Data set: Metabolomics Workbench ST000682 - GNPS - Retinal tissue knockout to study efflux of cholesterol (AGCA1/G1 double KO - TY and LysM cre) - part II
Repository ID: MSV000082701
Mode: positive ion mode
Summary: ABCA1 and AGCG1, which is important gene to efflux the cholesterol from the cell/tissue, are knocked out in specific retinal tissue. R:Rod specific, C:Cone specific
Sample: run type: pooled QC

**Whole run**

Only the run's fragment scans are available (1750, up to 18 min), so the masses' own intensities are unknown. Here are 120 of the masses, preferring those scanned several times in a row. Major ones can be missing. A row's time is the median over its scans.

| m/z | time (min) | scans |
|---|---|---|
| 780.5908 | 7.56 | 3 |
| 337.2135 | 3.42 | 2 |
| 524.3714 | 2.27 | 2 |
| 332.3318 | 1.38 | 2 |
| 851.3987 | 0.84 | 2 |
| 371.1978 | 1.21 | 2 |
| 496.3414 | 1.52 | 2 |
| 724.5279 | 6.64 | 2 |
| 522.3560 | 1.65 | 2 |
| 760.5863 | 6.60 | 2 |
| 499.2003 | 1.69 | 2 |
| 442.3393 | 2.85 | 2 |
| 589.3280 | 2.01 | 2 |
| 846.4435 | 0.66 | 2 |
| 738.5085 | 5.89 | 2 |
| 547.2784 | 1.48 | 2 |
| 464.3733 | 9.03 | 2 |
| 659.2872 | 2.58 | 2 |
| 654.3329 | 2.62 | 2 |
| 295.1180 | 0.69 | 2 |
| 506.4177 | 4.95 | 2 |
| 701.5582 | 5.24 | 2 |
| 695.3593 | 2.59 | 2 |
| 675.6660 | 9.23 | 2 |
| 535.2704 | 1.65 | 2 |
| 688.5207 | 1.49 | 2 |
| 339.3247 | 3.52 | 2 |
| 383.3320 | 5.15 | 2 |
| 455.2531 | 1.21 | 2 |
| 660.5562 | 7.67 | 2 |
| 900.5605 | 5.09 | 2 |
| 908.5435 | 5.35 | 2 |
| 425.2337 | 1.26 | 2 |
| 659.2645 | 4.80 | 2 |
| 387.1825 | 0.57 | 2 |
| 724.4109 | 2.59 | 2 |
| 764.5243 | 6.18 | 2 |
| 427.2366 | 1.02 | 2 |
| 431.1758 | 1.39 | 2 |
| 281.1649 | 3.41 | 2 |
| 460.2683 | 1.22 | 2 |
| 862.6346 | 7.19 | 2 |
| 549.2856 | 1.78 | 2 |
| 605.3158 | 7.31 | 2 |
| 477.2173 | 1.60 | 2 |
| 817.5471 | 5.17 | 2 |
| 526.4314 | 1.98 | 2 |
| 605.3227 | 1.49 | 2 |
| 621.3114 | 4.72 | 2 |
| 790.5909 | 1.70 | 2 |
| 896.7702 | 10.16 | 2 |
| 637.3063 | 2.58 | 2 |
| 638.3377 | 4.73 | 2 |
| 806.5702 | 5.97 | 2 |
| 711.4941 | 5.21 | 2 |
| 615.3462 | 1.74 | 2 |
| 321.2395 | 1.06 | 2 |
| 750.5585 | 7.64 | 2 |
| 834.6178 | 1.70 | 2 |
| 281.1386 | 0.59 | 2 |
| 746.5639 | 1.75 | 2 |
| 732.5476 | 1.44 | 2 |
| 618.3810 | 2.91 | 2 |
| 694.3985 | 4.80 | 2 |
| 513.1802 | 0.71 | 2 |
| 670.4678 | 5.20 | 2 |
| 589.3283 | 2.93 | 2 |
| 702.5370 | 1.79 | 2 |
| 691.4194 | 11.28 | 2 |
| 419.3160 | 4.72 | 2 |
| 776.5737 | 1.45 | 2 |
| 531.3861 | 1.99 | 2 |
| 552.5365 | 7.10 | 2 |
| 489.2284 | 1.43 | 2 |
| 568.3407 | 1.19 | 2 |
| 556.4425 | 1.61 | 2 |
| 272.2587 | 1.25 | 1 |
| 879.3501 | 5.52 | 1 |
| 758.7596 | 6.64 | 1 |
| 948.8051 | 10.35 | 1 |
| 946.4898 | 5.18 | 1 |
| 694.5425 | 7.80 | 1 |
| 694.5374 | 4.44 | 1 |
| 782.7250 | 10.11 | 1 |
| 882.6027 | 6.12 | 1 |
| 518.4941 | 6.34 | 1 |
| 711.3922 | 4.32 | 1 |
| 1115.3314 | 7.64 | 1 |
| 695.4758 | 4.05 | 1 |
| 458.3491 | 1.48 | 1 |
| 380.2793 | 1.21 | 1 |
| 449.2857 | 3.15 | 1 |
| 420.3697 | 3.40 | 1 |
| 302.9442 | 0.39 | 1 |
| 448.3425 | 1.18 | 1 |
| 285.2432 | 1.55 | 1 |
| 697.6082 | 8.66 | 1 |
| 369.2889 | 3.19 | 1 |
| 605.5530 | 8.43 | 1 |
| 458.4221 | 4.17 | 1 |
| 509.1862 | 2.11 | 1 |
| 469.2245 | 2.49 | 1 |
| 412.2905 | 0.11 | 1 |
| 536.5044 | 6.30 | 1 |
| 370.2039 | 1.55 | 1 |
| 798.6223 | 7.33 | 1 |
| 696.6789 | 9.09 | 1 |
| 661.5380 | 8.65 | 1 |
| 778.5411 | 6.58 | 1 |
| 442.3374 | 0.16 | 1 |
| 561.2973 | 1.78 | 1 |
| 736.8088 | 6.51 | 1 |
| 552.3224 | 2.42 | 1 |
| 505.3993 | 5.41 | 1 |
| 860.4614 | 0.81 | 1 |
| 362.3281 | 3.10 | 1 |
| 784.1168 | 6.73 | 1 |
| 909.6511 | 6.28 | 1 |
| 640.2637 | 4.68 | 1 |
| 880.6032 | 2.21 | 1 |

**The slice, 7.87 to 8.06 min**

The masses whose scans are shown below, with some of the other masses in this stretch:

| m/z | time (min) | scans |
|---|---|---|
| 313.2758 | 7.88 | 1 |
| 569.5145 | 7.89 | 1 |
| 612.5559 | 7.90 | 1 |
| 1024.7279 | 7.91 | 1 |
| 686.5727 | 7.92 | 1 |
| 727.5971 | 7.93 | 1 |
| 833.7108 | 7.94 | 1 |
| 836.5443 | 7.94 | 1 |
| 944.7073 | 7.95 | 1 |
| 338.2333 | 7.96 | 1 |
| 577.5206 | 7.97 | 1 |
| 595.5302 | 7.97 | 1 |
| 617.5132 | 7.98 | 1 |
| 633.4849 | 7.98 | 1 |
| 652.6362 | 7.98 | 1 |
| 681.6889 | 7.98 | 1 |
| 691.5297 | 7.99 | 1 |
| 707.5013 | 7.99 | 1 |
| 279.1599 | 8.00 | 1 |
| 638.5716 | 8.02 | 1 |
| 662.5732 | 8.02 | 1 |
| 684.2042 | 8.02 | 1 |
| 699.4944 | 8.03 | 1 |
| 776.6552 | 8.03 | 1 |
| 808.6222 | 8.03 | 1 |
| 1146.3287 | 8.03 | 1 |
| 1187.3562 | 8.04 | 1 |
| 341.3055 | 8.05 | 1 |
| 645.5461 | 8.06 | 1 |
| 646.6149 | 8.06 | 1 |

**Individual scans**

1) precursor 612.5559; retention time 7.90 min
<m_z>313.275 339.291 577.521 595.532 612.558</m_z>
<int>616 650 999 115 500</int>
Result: [M+NH4]+ of DG 16:0_18:1, C37H70O5 (rule-based lipid annotation).
Peak formulas, by exact mass:
- 313.275 C19H37O3+
- 339.291 C21H39O3+
- 577.521 C37H69O4+ loss of H2O + NH3
- 595.532 C37H71O5+ loss of NH3
- 612.558 C37H74NO5+ precursor

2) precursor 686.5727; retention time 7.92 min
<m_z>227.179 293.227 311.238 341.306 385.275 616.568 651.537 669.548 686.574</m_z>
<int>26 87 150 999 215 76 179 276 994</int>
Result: DG 18:0_22:6, C43H72O5, [M+NH4]+; diacylglycerol by its class-specific fragments. Chain lengths come from the fragments; sn-positions and double-bond positions are open.
Peak formulas, by exact mass:
- 293.227 C22H29+
- 311.238 C22H31O+
- 341.306 C21H41O3+
- 385.275 C25H37O3+
- 616.568 C40H74NO3+ loss of C3H2O2
- 651.537 C43H71O4+ loss of H2O + NH3
- 669.548 C43H73O5+ loss of NH3
- 686.574 C43H76NO5+ precursor

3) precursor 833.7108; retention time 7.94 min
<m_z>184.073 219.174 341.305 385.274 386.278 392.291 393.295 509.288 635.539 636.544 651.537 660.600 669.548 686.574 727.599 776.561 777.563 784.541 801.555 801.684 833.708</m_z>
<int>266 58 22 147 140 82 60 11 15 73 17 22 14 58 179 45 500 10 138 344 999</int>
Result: Best ion formula, uncertain: C47H98N2O7P+. This scan alone may not settle the call. Estimated probability 0.79.
Peak formulas, by exact mass:
- 184.073 C5H15NO4P+
- 219.174 C15H23O+
- 341.305 C21H41O3+
- 392.291 C20H43NO4P+
- 801.684 C46H94N2O6P+ loss of CH4O
- 833.708 C47H98N2O7P+ precursor

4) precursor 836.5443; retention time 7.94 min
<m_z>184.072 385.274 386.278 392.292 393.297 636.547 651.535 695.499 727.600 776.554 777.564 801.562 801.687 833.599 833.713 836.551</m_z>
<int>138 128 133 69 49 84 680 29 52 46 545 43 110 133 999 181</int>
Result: Fragments are those of a phosphatidylserine. Mass fits PS 40:6, C46H78NO10P, as [M+H]+.
Peak formulas, by exact mass:
- 385.274 C25H37O3+
- 393.297 C24H41O4+
- 636.547 C39H75NO3P+
- 836.551 C46H79NO10P+ precursor

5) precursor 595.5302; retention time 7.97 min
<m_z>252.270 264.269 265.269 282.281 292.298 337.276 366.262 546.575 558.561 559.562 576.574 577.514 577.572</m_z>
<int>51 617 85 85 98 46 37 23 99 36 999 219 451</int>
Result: Elutes with scan 1, and together they fit one molecule, C37H70O5, as [M+NH4]+ there and [M+H]+ here. The ion is then C37H71O5+.

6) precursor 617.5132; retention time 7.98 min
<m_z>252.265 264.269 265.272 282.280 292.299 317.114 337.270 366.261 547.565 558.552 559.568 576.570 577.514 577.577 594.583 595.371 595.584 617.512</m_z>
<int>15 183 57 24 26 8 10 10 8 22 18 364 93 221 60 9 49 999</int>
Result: Elutes with scan 1, and the two masses fit one molecule, C37H70O5, as [M+NH4]+ there and [M+Na]+ here. The ion is then C37H70NaO5+.

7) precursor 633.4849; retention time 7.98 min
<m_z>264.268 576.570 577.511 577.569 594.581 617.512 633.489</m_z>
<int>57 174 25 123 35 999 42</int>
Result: Appears at about the same time as scan 1, and the two masses fit one molecule, C37H70O5, as [M+NH4]+ there and [M+K]+ here. So this ion is probably C37H70KO5+.

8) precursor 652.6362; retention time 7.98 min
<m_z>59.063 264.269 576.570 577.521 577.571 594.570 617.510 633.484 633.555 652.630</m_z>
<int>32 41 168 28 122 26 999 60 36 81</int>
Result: Reads as inorganic or metal-containing ion. Estimated probability 0.80.

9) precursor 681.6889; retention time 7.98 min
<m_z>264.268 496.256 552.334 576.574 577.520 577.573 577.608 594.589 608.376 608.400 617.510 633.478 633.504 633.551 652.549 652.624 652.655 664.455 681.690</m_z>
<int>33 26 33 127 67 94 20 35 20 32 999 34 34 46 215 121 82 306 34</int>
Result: Reads as inorganic or metal-containing ion. This scan alone may not settle the call. Estimated probability 0.71.

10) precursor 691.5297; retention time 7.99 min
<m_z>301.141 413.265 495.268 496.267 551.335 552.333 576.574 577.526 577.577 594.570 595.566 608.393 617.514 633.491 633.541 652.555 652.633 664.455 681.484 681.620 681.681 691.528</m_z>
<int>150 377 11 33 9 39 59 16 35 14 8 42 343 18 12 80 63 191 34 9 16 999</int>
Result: Elutes with scan 2, and the two masses fit one molecule, C43H72O5, as [M+NH4]+ there and [M+Na]+ here. That would make the ion C43H72NaO5+.
Peak formulas, by exact mass:
- 413.265 C24H38NaO4+
- 691.528 C43H72NaO5+ precursor

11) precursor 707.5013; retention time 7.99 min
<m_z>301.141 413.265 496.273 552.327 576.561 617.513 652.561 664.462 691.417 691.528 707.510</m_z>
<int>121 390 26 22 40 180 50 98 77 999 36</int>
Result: Elutes with scan 2, and together they fit one molecule, C43H72O5, as [M+NH4]+ there and [M+K]+ here. The ion is then C43H72KO5+.

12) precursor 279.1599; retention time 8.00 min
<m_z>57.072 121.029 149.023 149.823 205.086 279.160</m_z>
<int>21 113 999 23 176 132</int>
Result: C16H23O4+; most likely C16H22O4 as [M+H]+. No structure assigned. Estimated probability 0.97. Likely class: Benzene and substituted derivatives.
Peak formulas, by exact mass:
- 121.029 C7H5O2+
- 149.023 C8H5O3+
- 205.086 C12H13O3+ loss of C4H10O
- 279.160 C16H23O4+ precursor
Chance of each structure for C16H22O4 [M+H]+:
- Octyl hydrogen phthalate, CCCCCCCCOC(=O)c1ccccc1C(=O)O, p=0.49
- Dibutyl phthalate, CCCCOC(=O)c1ccccc1C(=O)OCCCC, p=0.10
- Diisobutyl phthalate, CC(C)COC(=O)c1ccccc1C(=O)OCC(C)C, p=0.03
- other, p=0.38

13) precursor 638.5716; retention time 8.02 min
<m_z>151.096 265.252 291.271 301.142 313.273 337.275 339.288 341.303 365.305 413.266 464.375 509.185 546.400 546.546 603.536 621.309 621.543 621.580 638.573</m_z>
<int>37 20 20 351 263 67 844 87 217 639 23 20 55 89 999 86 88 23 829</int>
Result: diacylglycerol; DG 18:1_18:1; C39H72O5; [M+NH4]+.
Peak formulas, by exact mass:
- 313.273 C19H37O3+
- 337.275 C21H37O3+
- 339.288 C21H39O3+
- 341.303 C21H41O3+
- 365.305 C23H41O3+
- 603.536 C39H71O4+ loss of H2O + NH3
- 621.543 C39H73O5+ loss of NH3
- 638.573 C39H76NO5+ precursor

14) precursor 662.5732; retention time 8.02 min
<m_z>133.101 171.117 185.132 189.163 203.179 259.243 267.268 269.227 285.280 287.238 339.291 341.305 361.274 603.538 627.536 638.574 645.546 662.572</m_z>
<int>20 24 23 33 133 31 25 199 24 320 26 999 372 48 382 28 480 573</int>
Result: diacylglycerol; DG 18:0_20:4; C41H72O5; [M+NH4]+.
Peak formulas, by exact mass:
- 203.179 C15H23+
- 269.227 C20H29+
- 287.238 C20H31O+
- 341.305 C21H41O3+
- 361.274 C23H37O3+
- 603.538 C39H71O4+ loss of C2H5NO
- 627.536 C41H71O4+ loss of H2O + NH3
- 645.546 C41H73O5+ loss of NH3
- 662.572 C41H76NO5+ precursor

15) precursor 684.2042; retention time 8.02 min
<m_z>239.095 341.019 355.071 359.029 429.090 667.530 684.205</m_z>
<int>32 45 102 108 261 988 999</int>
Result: Reads as siloxane background ion. This scan alone may not settle the call. Estimated probability 0.93.

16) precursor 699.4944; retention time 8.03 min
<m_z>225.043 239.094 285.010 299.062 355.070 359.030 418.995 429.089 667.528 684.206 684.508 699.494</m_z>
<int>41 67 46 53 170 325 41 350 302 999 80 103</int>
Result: Best ion formula, uncertain: C37H73NaO8P+. This ion alone may not settle the call. Some main peaks are unassigned, so the spectrum may be mixed.

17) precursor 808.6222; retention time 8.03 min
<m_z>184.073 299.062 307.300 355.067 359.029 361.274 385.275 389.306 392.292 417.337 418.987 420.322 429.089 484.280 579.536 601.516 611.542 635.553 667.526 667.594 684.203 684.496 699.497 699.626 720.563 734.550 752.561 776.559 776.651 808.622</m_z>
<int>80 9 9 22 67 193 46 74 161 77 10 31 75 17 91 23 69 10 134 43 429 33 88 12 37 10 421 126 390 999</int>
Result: Best ion formula, uncertain: C47H87NO7P+. Estimated probability 0.87.
Peak formulas, by exact mass:
- 184.073 C5H15NO4P+
- 361.274 C23H37O3+
- 385.275 C25H37O3+
- 389.306 C25H41O3+
- 417.337 C27H45O3+
- 420.322 C22H47NO4P+
- 579.536 C37H71O4+
- 601.516 C39H69O4+
- 667.526 C39H74NO5P+•
- 684.496 C38H71NO7P+
- 720.563 C43H79NO5P+ loss of C4H8O2
- 752.561 C43H79NO7P+ loss of C4H8
- 808.622 C47H87NO7P+ precursor

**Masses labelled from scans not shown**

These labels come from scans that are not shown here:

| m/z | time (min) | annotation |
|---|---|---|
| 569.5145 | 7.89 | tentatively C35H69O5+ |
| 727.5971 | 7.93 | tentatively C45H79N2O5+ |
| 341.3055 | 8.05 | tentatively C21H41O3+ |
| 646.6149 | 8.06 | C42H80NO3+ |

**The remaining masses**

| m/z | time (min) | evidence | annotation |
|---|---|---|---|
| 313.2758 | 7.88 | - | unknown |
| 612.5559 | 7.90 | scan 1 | DG 16:0_18:1, C37H70O5 [M+NH4]+ |
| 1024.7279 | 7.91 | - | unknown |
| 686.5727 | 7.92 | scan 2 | DG 18:0_22:6, C43H72O5 [M+NH4]+ |
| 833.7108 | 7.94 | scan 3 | tentatively C47H98N2O7P+ |
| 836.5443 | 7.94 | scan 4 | PS 40:6, C46H78NO10P [M+H]+ |
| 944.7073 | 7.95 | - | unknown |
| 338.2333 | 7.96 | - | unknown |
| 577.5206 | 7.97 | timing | probably [M+H-H2O]+ of the molecule that gives 612.5559 (DG 16:0_18:1) |
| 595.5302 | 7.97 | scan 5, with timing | probably [M+H]+ of the molecule that gives 612.5559 (DG 16:0_18:1) |
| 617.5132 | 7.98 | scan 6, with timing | probably [M+Na]+ of the molecule that gives 612.5559 (DG 16:0_18:1) |
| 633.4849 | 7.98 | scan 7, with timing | probably [M+K]+ of the molecule that gives 612.5559 (DG 16:0_18:1) |
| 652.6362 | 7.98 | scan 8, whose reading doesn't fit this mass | unknown |
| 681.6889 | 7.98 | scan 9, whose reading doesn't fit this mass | unknown |
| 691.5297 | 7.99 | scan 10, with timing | probably [M+Na]+ of the molecule that gives 686.5727 (DG 18:0_22:6) |
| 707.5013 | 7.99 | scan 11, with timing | probably [M+K]+ of the molecule that gives 686.5727 (DG 18:0_22:6) |
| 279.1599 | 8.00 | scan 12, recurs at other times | probably C16H22O4 [M+H]+ (perhaps background, or a peak's tail) |
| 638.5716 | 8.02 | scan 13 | DG 18:1_18:1, C39H72O5 [M+NH4]+ |
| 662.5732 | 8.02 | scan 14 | DG 18:0_20:4, C41H72O5 [M+NH4]+ |
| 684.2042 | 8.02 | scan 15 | probably a siloxane background ion |
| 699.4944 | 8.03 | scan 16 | tentatively C37H73NaO8P+ (the spectrum may be mixed) |
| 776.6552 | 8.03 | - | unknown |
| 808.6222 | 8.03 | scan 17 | tentatively C47H87NO7P+ |
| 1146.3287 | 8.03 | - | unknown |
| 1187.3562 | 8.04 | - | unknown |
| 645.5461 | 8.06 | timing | probably [M+H]+ of the molecule that gives 662.5732 (DG 18:0_20:4) |

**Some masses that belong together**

- At 7.90 min, 5 masses probably come from one molecule, DG 16:0_18:1 (C37H70O5): 612.5559 [M+NH4]+, 595.5302 [M+H]+, 617.5132 [M+Na]+, 633.4849 [M+K]+ and 577.5206 [M+H-H2O]+.
- At 7.92 min, 3 masses probably come from one molecule, DG 18:0_22:6 (C43H72O5): 686.5727 [M+NH4]+, 691.5297 [M+Na]+ and 707.5013 [M+K]+.
- At 8.02 min, 2 masses probably come from one molecule, DG 18:0_20:4 (C41H72O5): 662.5732 [M+NH4]+ and 645.5461 [M+H]+.